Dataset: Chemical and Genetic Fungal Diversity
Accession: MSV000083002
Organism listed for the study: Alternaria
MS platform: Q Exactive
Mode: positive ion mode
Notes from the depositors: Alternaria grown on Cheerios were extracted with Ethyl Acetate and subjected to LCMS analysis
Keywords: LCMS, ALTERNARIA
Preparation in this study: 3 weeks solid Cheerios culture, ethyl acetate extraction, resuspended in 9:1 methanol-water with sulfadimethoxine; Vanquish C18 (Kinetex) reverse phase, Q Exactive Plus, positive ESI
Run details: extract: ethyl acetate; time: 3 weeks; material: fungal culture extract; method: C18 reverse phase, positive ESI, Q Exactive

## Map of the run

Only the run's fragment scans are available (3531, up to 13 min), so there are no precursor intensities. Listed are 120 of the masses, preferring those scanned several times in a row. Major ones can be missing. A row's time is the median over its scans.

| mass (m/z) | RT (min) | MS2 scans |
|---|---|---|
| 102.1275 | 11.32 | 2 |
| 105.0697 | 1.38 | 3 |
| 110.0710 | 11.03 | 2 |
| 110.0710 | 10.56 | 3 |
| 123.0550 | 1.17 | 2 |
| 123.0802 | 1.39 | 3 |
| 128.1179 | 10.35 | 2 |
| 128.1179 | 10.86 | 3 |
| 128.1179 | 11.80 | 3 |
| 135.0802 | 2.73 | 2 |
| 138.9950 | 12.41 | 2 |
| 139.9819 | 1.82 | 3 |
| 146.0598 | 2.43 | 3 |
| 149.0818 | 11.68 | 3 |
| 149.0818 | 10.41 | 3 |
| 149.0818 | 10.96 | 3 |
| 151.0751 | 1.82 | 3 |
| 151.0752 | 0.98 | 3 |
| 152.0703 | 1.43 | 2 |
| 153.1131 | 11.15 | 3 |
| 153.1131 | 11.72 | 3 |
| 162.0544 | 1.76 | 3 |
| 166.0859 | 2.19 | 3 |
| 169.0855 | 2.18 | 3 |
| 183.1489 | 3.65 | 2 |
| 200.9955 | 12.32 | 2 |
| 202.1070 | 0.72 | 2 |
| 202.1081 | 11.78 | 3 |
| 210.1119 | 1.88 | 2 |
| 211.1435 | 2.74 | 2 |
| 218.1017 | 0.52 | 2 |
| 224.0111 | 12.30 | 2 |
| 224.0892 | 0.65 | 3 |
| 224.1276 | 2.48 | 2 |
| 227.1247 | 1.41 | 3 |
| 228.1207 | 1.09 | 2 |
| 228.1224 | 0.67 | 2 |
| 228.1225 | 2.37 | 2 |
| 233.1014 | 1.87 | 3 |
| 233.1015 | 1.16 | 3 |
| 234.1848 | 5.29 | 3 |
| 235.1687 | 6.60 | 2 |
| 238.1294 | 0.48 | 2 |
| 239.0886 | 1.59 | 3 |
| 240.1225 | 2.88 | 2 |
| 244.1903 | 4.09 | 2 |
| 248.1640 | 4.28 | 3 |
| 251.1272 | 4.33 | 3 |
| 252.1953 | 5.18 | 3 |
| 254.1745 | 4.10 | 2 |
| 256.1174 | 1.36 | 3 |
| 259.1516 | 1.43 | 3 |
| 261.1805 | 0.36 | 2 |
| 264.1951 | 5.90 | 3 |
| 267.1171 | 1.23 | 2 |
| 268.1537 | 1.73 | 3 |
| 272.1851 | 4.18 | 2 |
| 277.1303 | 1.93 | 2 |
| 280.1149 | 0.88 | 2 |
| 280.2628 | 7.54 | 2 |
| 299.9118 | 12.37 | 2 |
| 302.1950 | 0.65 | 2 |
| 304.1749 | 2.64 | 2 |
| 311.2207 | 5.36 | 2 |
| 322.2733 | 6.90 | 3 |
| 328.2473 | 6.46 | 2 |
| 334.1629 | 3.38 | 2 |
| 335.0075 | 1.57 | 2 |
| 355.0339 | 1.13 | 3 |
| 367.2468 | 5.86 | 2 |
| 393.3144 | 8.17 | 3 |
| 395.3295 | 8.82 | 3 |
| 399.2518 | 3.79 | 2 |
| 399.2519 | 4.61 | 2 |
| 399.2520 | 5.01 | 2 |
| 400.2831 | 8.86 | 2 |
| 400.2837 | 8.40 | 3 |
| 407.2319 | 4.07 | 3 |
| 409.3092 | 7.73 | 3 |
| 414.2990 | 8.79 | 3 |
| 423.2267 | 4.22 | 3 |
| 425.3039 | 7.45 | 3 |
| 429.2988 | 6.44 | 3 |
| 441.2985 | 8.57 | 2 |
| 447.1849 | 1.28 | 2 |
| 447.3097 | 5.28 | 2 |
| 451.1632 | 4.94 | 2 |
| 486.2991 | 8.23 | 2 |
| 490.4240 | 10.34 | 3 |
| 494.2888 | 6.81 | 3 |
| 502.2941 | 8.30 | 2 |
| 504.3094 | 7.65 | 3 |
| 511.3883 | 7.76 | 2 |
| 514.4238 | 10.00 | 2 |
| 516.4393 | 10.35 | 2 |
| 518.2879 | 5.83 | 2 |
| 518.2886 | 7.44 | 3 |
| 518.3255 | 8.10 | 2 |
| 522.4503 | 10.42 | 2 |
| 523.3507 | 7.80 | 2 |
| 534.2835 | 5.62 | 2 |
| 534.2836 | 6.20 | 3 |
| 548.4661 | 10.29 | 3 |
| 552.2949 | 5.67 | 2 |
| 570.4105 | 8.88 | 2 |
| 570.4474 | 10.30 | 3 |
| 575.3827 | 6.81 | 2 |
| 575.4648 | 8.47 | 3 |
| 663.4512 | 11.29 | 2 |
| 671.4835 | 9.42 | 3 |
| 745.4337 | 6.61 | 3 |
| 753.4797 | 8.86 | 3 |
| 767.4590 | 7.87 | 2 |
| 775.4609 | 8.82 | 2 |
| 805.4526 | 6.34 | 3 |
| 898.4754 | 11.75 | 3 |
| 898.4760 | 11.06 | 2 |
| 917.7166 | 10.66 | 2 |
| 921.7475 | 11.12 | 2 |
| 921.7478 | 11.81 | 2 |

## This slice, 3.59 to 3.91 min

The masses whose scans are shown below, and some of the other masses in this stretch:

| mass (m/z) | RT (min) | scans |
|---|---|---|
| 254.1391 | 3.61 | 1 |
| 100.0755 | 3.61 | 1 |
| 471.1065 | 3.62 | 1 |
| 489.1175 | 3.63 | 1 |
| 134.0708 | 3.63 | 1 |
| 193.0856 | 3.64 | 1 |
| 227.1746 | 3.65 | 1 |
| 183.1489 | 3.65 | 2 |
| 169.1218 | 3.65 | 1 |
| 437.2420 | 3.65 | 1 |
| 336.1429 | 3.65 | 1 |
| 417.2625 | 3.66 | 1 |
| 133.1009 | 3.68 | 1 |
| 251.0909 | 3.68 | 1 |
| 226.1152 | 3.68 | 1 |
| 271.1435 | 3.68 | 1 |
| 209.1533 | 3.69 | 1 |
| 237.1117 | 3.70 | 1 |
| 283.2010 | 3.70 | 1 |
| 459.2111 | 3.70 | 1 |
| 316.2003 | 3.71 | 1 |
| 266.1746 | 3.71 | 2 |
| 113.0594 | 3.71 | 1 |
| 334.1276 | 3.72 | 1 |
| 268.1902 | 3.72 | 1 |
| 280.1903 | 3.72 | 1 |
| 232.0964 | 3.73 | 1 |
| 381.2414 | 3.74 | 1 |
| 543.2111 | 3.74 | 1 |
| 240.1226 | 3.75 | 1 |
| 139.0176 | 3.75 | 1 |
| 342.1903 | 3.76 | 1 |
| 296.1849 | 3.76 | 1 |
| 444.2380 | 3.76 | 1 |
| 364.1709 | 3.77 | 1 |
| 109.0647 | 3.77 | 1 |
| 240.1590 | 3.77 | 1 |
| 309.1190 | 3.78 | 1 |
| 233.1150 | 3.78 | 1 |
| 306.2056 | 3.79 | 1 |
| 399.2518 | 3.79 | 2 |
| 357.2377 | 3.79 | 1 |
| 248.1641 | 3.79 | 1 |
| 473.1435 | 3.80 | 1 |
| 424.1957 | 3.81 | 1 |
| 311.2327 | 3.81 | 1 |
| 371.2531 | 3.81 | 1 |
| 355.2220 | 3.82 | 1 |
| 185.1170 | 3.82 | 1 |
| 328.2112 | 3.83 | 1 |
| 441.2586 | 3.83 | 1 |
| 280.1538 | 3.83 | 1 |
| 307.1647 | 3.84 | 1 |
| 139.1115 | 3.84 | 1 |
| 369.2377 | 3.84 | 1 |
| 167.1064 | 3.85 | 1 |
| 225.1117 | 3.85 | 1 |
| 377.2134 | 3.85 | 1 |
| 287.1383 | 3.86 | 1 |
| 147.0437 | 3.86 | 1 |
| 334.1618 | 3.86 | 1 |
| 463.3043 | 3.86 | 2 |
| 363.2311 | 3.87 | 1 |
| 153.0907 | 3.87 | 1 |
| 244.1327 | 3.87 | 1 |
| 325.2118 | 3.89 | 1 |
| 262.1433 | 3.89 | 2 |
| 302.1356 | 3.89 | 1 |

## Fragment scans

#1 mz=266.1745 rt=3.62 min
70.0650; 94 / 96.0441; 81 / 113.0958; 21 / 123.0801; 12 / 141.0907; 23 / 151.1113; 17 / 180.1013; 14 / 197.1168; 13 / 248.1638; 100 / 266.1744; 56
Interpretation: Ion formula C15H24NO3+; adduct and structure open. Estimated probability 0.99. Class: Organooxygen compounds.
Peak assignments: 266.1744 C15H24NO3+ (precursor); 248.1638 C15H22NO2+ (H2O lost); 197.1168 C11H17O3+ (C4H7N lost); 180.1013 C10H14NO2+ (C5H10O lost); 151.1113 C10H15O+ (C5H9NO2 lost); 141.0907 C8H13O2+ (C7H11NO lost); 123.0801 C8H11O+ (C7H13NO2 lost); 113.0958 C7H13O+ (C8H11NO2 lost); 96.0441 C5H6NO+ (C10H18O2 lost); 70.0650 C4H8N+ (C11H16O3 lost)

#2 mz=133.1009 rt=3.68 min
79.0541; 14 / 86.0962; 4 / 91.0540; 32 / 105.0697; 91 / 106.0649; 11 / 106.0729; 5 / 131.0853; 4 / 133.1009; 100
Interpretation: Ion formula C10H13+; adduct and structure open. Estimated probability 1.00.
Peak assignments: 133.1009 C10H13+ (precursor); 105.0697 C8H9+ (C2H4 lost); 91.0540 C7H7+ (C3H6 lost); 79.0541 C6H7+ (C4H6 lost)

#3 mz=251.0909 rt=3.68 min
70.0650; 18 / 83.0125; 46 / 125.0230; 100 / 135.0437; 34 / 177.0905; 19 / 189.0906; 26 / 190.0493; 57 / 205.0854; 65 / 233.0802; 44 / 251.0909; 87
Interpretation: Losses from the precursor: H2O to 233.0802, CH2O2 to 205.0854, C2H2O3 to 177.0905. Low-mass fragments fit 125.0230 C6H5O3+, 83.0125 C4H3O2+, 70.0650 C4H8N+. Possible markers: 70.0650 (proline immonium). No confident formula. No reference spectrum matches.

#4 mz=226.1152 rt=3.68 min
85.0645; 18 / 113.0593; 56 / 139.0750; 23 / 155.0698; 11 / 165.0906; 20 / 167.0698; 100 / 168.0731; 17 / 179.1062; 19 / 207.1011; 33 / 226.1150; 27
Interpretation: Best ion formula, uncertain: C12H17O4+. The selected precursor is its M+1 isotope peak. Estimated probability 0.52.

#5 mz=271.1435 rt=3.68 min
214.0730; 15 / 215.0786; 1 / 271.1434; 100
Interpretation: Best ion formula, uncertain: C16H19N2O2+. Estimated probability 0.79.
Ranked candidates for C16H18N2O2 [M+H]+: Quinolactacin A, CCC(C)C1N=C(O)c2c1n(C)c1ccccc1c2=O 0.45; Quinocitrinine B, CCC(C)C1NC(=O)c2cc3ccc(=O)cc-3n(C)c21 0.23; Quinolactacin E, CC(C)CC1NC(=O)c2c1n(C)c1ccccc1c2=O 0.03; something else 0.29
Peak assignments: 271.1434 C16H19N2O2+ (precursor); 214.0730 C12H10N2O2+•

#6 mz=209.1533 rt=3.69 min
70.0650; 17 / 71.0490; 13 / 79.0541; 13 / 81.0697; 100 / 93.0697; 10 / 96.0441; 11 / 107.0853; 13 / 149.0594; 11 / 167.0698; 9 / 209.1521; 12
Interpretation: Low-mass fragments fit 107.0853 C8H11+, 93.0697 C7H9+, 81.0697 C6H9+, 79.0541 C6H7+, 71.0490 C4H7O+. No confident formula. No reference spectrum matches.

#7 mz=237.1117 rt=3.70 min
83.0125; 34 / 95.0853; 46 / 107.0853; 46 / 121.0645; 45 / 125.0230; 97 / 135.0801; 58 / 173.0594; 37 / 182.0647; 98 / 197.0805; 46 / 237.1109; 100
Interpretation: Low-mass fragments fit 135.0801 C9H11O+, 125.0230 C6H5O3+, 121.0645 C8H9O+, 107.0853 C8H11+, 95.0853 C7H11+, 83.0125 C4H3O2+. No confident formula. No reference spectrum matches.

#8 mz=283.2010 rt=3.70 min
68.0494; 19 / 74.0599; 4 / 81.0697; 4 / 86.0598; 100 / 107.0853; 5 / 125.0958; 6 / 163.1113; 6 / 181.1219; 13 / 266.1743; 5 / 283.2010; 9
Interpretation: Ion formula C15H27N2O3+; adduct and structure open. Estimated probability 0.99.
Peak assignments: 283.2010 C15H27N2O3+ (precursor); 266.1743 C15H24NO3+ (NH3 lost); 181.1219 C11H17O2+ (C4H10N2O lost); 163.1113 C11H15O+ (C4H12N2O2 lost); 125.0958 C8H13O+ (C7H14N2O2 lost); 107.0853 C8H11+ (C7H16N2O3 lost); 86.0598 C4H8NO+ (C11H19NO2 lost); 81.0697 C6H9+; 74.0599 C3H8NO+; 68.0494 C4H6N+

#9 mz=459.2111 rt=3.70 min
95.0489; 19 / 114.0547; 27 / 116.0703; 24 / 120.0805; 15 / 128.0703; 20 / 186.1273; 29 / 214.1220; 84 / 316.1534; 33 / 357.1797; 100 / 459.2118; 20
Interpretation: Ion C24H31N2O7+, likely [M+H]+ of C24H30N2O7; structure open. Estimated probability 0.77.
Peak assignments: 459.2118 C24H31N2O7+ (precursor); 357.1797 C20H25N2O4+ (C4H6O3 lost); 316.1534 C18H22NO4+ (C6H9NO3 lost); 214.1220 C14H16NO+; 186.1273 C13H16N+; 128.0703 C6H10NO2+; 120.0805 C8H10N+; 116.0703 C5H10NO2+; 114.0547 C5H8NO2+; 95.0489 C6H7O+

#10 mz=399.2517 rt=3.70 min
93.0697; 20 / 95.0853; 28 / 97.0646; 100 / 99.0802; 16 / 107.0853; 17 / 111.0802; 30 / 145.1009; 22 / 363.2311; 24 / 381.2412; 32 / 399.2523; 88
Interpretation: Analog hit: Prorenoate | CC12CCC(=O)C=C1C1CC1C1C2CCC2(C)C1CCC2(O)CCC(=O)O | [M+H-H2O]+ | delta +44.0262 | +C2H4O. That gives C25H35O4+. The link is tentative.
Peak assignments: 399.2523 C25H35O4+ (precursor); 381.2412 C25H33O3+ (H2O lost); 363.2311 C25H31O2+ (2 H2O lost); 145.1009 C11H13+; 111.0802 C7H11O+; 107.0853 C8H11+; 97.0646 C6H9O+; 95.0853 C7H11+; 93.0697 C7H9+

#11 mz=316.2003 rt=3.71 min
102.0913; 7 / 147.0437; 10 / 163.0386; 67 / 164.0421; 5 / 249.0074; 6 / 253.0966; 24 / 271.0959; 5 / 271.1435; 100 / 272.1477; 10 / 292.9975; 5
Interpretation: Losses from the precursor: C2H7N to 271.1435. Low-mass fragments fit 102.0913 C5H12NO+. No confident formula. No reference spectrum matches.

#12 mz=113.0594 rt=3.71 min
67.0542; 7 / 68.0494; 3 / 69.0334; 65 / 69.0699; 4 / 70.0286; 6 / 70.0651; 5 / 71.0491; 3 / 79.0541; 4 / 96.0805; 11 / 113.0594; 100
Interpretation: Ion formula C6H9O2+; adduct and structure open. Estimated probability 1.00.
Ranked candidates for C6H10O3 [M+H-H2O]+: (Hydroxyethyl)methacrylate, C=C(C)C(=O)OCCO 0.39; something else 0.61
Peak assignments: 113.0594 C6H9O2+ (precursor); 71.0491 C4H7O+ (C2H2O lost); 69.0699 C5H9+ (CO2 lost); 69.0334 C4H5O+ (C2H4O lost); 67.0542 C5H7+ (CH2O2 lost)

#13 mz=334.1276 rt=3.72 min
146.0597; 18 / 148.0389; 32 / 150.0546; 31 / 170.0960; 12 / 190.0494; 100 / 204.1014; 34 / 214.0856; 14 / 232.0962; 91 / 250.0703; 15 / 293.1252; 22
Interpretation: Ion C17H20NO6+, likely [M+H]+ of C17H19NO6; structure open. Estimated probability 0.96.
Peak assignments: 293.1252 C15H19NO5+•; 250.0703 C12H12NO5+ (C5H8O lost); 232.0962 C13H14NO3+ (C4H6O3 lost); 214.0856 C13H12NO2+ (C4H8O4 lost); 204.1014 C12H14NO2+ (C5H6O4 lost); 190.0494 C10H8NO3+ (C7H12O3 lost); 170.0960 C12H12N+ (C5H8O6 lost); 150.0546 C8H8NO2+ (C9H12O4 lost); 148.0389 C8H6NO2+ (C9H14O4 lost); 146.0597 C9H8NO+ (C8H12O5 lost)

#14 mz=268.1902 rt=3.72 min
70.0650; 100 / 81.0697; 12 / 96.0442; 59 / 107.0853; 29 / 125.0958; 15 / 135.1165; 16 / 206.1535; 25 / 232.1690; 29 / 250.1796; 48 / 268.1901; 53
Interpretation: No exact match. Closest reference: *N1C=CCC1 with * = one 11:1;O3 acyl chain ([M+H]+ 284.1856), shifted by -15.9949 (-O). That gives C15H25NO3 ([M+H]+). The formula is firmer than the structure.
Peak assignments: 268.1901 C15H26NO3+ (precursor); 250.1796 C15H24NO2+ (H2O lost); 232.1690 C15H22NO+ (2 H2O lost); 206.1535 C13H20NO+ (C2H6O2 lost); 125.0958 C8H13O+ (C7H13NO2 lost); 107.0853 C8H11+ (C7H15NO3 lost); 96.0442 C5H6NO+ (C10H20O2 lost); 81.0697 C6H9+ (C9H17NO3 lost); 70.0650 C4H8N+ (C11H18O3 lost)

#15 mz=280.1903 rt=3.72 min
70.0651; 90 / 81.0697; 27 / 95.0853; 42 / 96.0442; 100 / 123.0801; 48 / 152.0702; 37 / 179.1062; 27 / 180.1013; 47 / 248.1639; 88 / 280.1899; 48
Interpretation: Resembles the [M+H-H2O]+ spectrum of *N1C=CCC1 with * = one 11:1;O3 acyl chain (m/z 266.1751); the precursor differs by +CH2. Ion formula C16H26NO3+. The link is tentative.
Peak assignments: 280.1899 C16H26NO3+ (precursor); 248.1639 C15H22NO2+ (CH4O lost); 180.1013 C10H14NO2+ (C6H12O lost); 179.1062 C11H15O2+ (C5H11NO lost); 152.0702 C8H10NO2+ (C8H16O lost); 123.0801 C8H11O+ (C8H15NO2 lost); 96.0442 C5H6NO+ (C11H20O2 lost); 95.0853 C7H11+ (C9H15NO3 lost); 81.0697 C6H9+ (C10H17NO3 lost); 70.0651 C4H8N+

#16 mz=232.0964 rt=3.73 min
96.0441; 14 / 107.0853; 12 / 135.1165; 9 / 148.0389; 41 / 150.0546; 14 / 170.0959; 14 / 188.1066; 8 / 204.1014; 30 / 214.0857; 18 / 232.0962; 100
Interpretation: Ion formula C13H14NO3+; adduct and structure open. Estimated probability 1.00.
Peak assignments: 232.0962 C13H14NO3+ (precursor); 214.0857 C13H12NO2+ (H2O lost); 204.1014 C12H14NO2+ (CO lost); 188.1066 C12H14NO+ (CO2 lost); 170.0959 C12H12N+ (CH2O3 lost); 150.0546 C8H8NO2+ (C5H6O lost); 148.0389 C8H6NO2+ (C5H8O lost); 107.0853 C8H11+ (C5H3NO3 lost); 96.0441 C5H6NO+ (C8H8O2 lost)

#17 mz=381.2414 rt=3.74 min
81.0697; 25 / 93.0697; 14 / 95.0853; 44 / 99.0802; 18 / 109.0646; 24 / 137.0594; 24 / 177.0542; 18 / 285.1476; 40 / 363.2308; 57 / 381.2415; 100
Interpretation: Ion formula C25H33O3+; adduct and structure open. Estimated probability 0.97.
Peak assignments: 381.2415 C25H33O3+ (precursor); 363.2308 C25H31O2+ (H2O lost); 285.1476 C18H21O3+ (C7H12 lost); 177.0542 C10H9O3+; 137.0594 C8H9O2+; 109.0646 C7H9O+; 99.0802 C6H11O+; 95.0853 C7H11+; 93.0697 C7H9+; 81.0697 C6H9+

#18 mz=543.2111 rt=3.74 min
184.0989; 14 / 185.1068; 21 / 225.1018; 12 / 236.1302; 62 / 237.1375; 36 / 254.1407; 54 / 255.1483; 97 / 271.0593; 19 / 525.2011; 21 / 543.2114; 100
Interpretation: Losses from the precursor: H2O to 525.2011. Candidate ion formulas, none certain: C31H31N2O7+, score 0.77. If right, neutral C31H30N2O7, [M+H]+. Assuming C31H31N2O7+: assigned ions: 525.2011 C31H29N2O6+, 271.0593 C15H11O5+, 255.1483 C16H19N2O+, 237.1375 C16H17N2+, 225.1018 C14H13N2O+, 185.1068 C12H13N2+. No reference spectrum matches.

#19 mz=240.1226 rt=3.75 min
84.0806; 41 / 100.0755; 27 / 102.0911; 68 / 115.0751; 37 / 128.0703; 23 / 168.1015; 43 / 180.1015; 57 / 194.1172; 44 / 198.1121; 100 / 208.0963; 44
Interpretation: Ion C12H18NO4+, likely [M+H]+ of C12H17NO4; structure open. Estimated probability 0.91.
Peak assignments: 208.0963 C11H14NO3+ (CH4O lost); 198.1121 C10H16NO3+ (C2H2O lost); 194.1172 C11H16NO2+ (CH2O2 lost); 180.1015 C10H14NO2+ (C2H4O2 lost); 168.1015 C9H14NO2+ (C3H4O2 lost); 128.0703 C6H10NO2+ (C6H8O2 lost); 115.0751 C6H11O2+ (C6H7NO2 lost); 102.0911 C5H12NO+ (C7H6O3 lost); 100.0755 C5H10NO+ (C7H8O3 lost); 84.0806 C5H10N+ (C7H8O4 lost)

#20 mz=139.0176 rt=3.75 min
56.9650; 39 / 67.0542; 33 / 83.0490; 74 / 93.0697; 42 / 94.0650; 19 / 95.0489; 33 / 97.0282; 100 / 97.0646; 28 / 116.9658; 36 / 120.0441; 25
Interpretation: No confident formula. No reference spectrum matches.

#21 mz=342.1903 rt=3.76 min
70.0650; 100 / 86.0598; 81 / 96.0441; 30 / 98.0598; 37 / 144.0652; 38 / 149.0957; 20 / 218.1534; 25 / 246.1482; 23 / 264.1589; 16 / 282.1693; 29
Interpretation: Ion C17H28NO6+, likely [M+H]+ of C17H27NO6; structure open. Estimated probability 0.85.
Peak assignments: 282.1693 C15H24NO4+ (C2H4O2 lost); 264.1589 C15H22NO3+ (C2H6O3 lost); 246.1482 C15H20NO2+; 218.1534 C14H20NO+ (C3H8O5 lost); 149.0957 C10H13O+ (C7H15NO5 lost); 144.0652 C6H10NO3+ (C11H18O3 lost); 98.0598 C5H8NO+; 96.0441 C5H6NO+; 86.0598 C4H8NO+; 70.0650 C4H8N+

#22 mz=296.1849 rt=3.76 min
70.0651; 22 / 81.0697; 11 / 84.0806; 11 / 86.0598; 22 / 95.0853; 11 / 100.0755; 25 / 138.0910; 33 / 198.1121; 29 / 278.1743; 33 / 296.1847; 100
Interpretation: Ion formula C16H26NO4+; adduct and structure open. Estimated probability 1.00.
Peak assignments: 296.1847 C16H26NO4+ (precursor); 278.1743 C16H24NO3+ (H2O lost); 198.1121 C10H16NO3+ (C6H10O lost); 138.0910 C8H12NO+ (C8H14O3 lost); 100.0755 C5H10NO+ (C11H16O3 lost); 95.0853 C7H11+; 86.0598 C4H8NO+; 84.0806 C5H10N+; 81.0697 C6H9+; 70.0651 C4H8N+

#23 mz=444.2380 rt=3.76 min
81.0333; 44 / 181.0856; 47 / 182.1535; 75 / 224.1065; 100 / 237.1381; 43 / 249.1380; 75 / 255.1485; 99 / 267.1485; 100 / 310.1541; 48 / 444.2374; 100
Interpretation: Best ion formula, uncertain: C25H34NO6+. This scan alone may not settle the call.

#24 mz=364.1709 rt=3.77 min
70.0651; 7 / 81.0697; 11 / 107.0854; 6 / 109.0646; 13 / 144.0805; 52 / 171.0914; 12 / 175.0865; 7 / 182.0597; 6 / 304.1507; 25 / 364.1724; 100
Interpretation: Appears at about the same time as scan 21, and together they fit one molecule, C17H27NO6, as [M+H]+ there and [M+Na]+ here. The ion is then C17H27NNaO6+.
Peak assignments: 364.1724 C17H27NNaO6+ (precursor); 304.1507 C15H23NNaO4+ (C2H4O2 lost); 182.0597 C12H8NO+; 144.0805 C10H10N+; 109.0646 C7H9O+; 107.0854 C8H11+; 81.0697 C6H9+; 70.0651 C4H8N+

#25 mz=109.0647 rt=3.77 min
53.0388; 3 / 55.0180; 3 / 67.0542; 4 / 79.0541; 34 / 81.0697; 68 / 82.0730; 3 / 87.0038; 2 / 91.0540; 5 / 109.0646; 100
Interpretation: Ion formula C7H9O+; adduct and structure open. Estimated probability 1.00.
Peak assignments: 109.0646 C7H9O+ (precursor); 91.0540 C7H7+ (H2O lost); 81.0697 C6H9+ (CO lost); 79.0541 C6H7+ (CH2O lost); 67.0542 C5H7+ (C2H2O lost); 55.0180 C3H3O+ (C4H6 lost); 53.0388 C4H5+ (C3H4O lost)

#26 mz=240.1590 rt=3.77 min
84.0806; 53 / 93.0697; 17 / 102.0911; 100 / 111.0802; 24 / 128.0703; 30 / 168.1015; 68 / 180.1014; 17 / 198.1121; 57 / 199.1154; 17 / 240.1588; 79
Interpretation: Ion formula C13H22NO3+; adduct and structure open. Estimated probability 1.00.
Peak assignments: 240.1588 C13H22NO3+ (precursor); 198.1121 C10H16NO3+ (C3H6 lost); 180.1014 C10H14NO2+ (C3H8O lost); 168.1015 C9H14NO2+ (C4H8O lost); 128.0703 C6H10NO2+ (C7H12O lost); 111.0802 C7H11O+ (C6H11NO2 lost); 102.0911 C5H12NO+ (C8H10O2 lost); 93.0697 C7H9+ (C6H13NO3 lost); 84.0806 C5H10N+ (C8H12O3 lost)

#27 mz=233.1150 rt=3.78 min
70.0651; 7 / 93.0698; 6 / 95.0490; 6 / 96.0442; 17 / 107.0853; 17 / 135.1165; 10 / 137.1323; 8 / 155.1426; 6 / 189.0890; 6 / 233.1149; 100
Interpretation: Low-mass fragments fit 137.1323 C10H17+, 135.1165 C10H15+, 107.0853 C8H11+, 96.0442 C5H6NO+, 95.0490 C6H7O+, 93.0698 C7H9+, 70.0651 C4H8N+. Possible markers: 70.0651 (proline immonium). No confident formula. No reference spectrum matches.

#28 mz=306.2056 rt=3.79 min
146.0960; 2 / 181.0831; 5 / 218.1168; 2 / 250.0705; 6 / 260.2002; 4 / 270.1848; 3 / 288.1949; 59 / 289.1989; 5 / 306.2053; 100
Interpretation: Ion formula C18H28NO3+; adduct and structure open. Estimated probability 1.00.
Peak assignments: 306.2053 C18H28NO3+ (precursor); 288.1949 C18H26NO2+ (H2O lost); 270.1848 C18H24NO+ (2 H2O lost); 260.2002 C17H26NO+ (CH2O2 lost)

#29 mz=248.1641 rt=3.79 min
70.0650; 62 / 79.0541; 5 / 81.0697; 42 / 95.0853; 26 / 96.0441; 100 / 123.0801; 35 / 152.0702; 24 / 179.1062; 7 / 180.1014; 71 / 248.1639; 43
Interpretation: Ion formula C15H22NO2+; adduct and structure open. Estimated probability 1.00. Class: Organooxygen compounds.
Peak assignments: 248.1639 C15H22NO2+ (precursor); 180.1014 C10H14NO2+ (C5H8 lost); 179.1062 C11H15O2+ (C4H7N lost); 152.0702 C8H10NO2+ (C7H12 lost); 123.0801 C8H11O+ (C7H11NO lost); 96.0441 C5H6NO+ (C10H16O lost); 95.0853 C7H11+ (C8H11NO2 lost); 81.0697 C6H9+ (C9H13NO2 lost); 79.0541 C6H7+ (C9H15NO2 lost); 70.0650 C4H8N+ (C11H14O2 lost)

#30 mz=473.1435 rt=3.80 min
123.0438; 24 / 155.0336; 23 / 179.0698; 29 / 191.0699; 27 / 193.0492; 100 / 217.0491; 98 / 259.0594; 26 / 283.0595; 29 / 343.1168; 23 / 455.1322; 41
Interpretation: Ion C24H25O10+, likely [M+H]+ of C24H24O10; structure open. Estimated probability 0.82.
Peak assignments: 455.1322 C24H23O9+ (H2O lost); 343.1168 C19H19O6+ (C5H6O4 lost); 283.0595 C16H11O5+ (C8H14O5 lost); 259.0594 C14H11O5+; 217.0491 C12H9O4+; 193.0492 C10H9O4+; 191.0699 C11H11O3+; 179.0698 C10H11O3+; 155.0336 C7H7O4+; 123.0438 C7H7O2+

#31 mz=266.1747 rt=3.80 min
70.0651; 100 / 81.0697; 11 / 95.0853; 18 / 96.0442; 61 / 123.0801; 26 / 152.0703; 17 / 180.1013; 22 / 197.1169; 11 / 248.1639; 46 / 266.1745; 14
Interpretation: Ion formula C15H24NO3+; adduct and structure open. Estimated probability 0.99.
Peak assignments: 266.1745 C15H24NO3+ (precursor); 248.1639 C15H22NO2+ (H2O lost); 197.1169 C11H17O3+ (C4H7N lost); 180.1013 C10H14NO2+ (C5H10O lost); 152.0703 C8H10NO2+ (C7H14O lost); 123.0801 C8H11O+ (C7H13NO2 lost); 96.0442 C5H6NO+ (C10H18O2 lost); 95.0853 C7H11+ (C8H13NO3 lost); 81.0697 C6H9+ (C9H15NO3 lost); 70.0651 C4H8N+ (C11H16O3 lost)

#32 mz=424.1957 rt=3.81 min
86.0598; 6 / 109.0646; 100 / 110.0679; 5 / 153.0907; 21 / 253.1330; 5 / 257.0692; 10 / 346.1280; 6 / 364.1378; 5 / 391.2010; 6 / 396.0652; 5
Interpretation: Best ion formula, uncertain: C21H30NO8+. Estimated probability 0.63.
Peak assignments: 364.1378 C18H22NO7+ (C3H8O lost); 346.1280 C18H20NO6+; 153.0907 C9H13O2+; 109.0646 C7H9O+; 86.0598 C4H8NO+

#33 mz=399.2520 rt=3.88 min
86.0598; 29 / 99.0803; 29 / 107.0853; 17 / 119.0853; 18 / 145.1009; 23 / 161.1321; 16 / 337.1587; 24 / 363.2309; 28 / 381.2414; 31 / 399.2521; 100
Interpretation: Ion formula C25H35O4+; adduct and structure open. Estimated probability 1.00.
Peak assignments: 399.2521 C25H35O4+ (precursor); 381.2414 C25H33O3+ (H2O lost); 363.2309 C25H31O2+ (2 H2O lost); 161.1321 C12H17+; 145.1009 C11H13+; 119.0853 C9H11+; 107.0853 C8H11+; 99.0803 C6H11O+

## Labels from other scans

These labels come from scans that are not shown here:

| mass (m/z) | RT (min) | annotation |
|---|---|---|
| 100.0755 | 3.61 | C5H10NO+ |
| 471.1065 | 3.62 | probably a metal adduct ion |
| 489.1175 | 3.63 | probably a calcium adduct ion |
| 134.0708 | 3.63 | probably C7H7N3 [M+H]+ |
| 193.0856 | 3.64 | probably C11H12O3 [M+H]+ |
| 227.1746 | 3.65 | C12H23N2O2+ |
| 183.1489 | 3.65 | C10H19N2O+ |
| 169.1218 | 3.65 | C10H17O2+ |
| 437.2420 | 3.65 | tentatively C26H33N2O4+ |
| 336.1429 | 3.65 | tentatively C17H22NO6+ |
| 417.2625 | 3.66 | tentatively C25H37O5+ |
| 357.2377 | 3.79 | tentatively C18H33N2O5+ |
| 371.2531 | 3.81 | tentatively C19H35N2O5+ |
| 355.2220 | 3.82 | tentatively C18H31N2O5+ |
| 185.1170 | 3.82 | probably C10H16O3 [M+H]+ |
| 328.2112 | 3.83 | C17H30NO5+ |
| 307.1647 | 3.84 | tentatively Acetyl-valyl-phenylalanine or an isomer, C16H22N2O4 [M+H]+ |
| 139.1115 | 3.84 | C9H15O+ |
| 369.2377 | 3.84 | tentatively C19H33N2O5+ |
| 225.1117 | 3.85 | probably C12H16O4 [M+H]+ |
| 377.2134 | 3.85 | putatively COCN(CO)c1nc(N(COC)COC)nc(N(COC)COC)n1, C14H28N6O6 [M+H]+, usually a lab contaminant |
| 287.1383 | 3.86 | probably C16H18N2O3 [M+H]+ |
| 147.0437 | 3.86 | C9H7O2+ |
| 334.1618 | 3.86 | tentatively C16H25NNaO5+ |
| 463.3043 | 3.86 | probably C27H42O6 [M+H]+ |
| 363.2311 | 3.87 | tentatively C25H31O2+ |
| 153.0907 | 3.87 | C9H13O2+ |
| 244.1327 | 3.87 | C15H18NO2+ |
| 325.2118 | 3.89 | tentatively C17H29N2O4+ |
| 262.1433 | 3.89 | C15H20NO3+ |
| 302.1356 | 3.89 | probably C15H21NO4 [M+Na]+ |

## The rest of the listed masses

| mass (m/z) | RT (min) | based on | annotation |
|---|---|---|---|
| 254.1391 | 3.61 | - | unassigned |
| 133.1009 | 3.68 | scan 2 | C10H13+ |
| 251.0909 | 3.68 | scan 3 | unassigned |
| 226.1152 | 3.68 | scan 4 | perhaps an isotope peak of C12H17O4+ |
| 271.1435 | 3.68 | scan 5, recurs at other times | tentatively C16H19N2O2+ (perhaps background, or a peak's tail) |
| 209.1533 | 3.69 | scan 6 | unassigned |
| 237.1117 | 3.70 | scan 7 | unassigned |
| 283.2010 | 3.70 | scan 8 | C15H27N2O3+ |
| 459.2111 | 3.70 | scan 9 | probably C24H30N2O7 [M+H]+ |
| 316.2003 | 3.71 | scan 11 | unassigned |
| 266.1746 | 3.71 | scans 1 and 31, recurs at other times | C15H24NO3+ (perhaps background, or a peak's tail) |
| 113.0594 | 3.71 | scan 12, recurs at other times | C6H9O2+ (perhaps background, or a peak's tail) |
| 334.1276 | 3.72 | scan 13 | probably C17H19NO6 [M+H]+ |
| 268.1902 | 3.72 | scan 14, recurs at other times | probably C15H25NO3 [M+H]+ (perhaps background, or a peak's tail) |
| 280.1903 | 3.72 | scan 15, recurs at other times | C16H26NO3+ (perhaps background, or a peak's tail) |
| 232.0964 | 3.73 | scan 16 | C13H14NO3+ |
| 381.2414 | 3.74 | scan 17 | C25H33O3+ |
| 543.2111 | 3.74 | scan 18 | unassigned |
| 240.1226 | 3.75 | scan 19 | probably C12H17NO4 [M+H]+ |
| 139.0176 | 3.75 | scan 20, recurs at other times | unassigned (perhaps background, or a peak's tail) |
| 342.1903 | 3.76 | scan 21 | probably C17H27NO6 [M+H]+ |
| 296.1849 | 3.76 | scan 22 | C16H26NO4+ |
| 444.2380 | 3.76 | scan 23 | tentatively C25H34NO6+ |
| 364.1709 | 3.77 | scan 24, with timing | probably [M+Na]+ of the molecule that gives 342.1903 (C17H27NO6) |
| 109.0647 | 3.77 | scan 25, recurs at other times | C7H9O+ (perhaps background, or a peak's tail) |
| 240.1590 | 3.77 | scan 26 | C13H22NO3+ |
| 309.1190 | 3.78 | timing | probably [M+Na]+ of the molecule that gives 287.1383 (C16H18N2O3) |
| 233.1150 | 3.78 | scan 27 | unassigned |
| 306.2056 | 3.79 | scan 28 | C18H28NO3+ |
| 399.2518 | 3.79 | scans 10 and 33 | C25H35O4+ |
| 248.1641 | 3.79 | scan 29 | C15H22NO2+ |
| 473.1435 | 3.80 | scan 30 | probably C24H24O10 [M+H]+ |
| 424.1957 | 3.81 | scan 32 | tentatively C21H30NO8+ |
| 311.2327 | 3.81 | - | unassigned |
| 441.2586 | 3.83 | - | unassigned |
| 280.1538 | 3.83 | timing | probably [M+H]+ of the molecule that gives 302.1356 (C15H21NO4) |
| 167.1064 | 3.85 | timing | probably [M+H-H2O]+ of the molecule that gives 185.1170 (C10H16O3) |

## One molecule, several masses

- At 3.76 min, 2 masses probably come from one molecule, C17H27NO6: 342.1903 [M+H]+ and 364.1709 [M+Na]+.
- At 3.82 min, 2 masses probably come from one molecule, C10H16O3: 185.1170 [M+H]+ and 167.1064 [M+H-H2O]+.
- At 3.86 min, 2 masses probably come from one molecule, C16H18N2O3: 287.1383 [M+H]+ and 309.1190 [M+Na]+.
- At 3.89 min, 2 masses probably come from one molecule, C15H21NO4: 302.1356 [M+Na]+ and 280.1538 [M+H]+.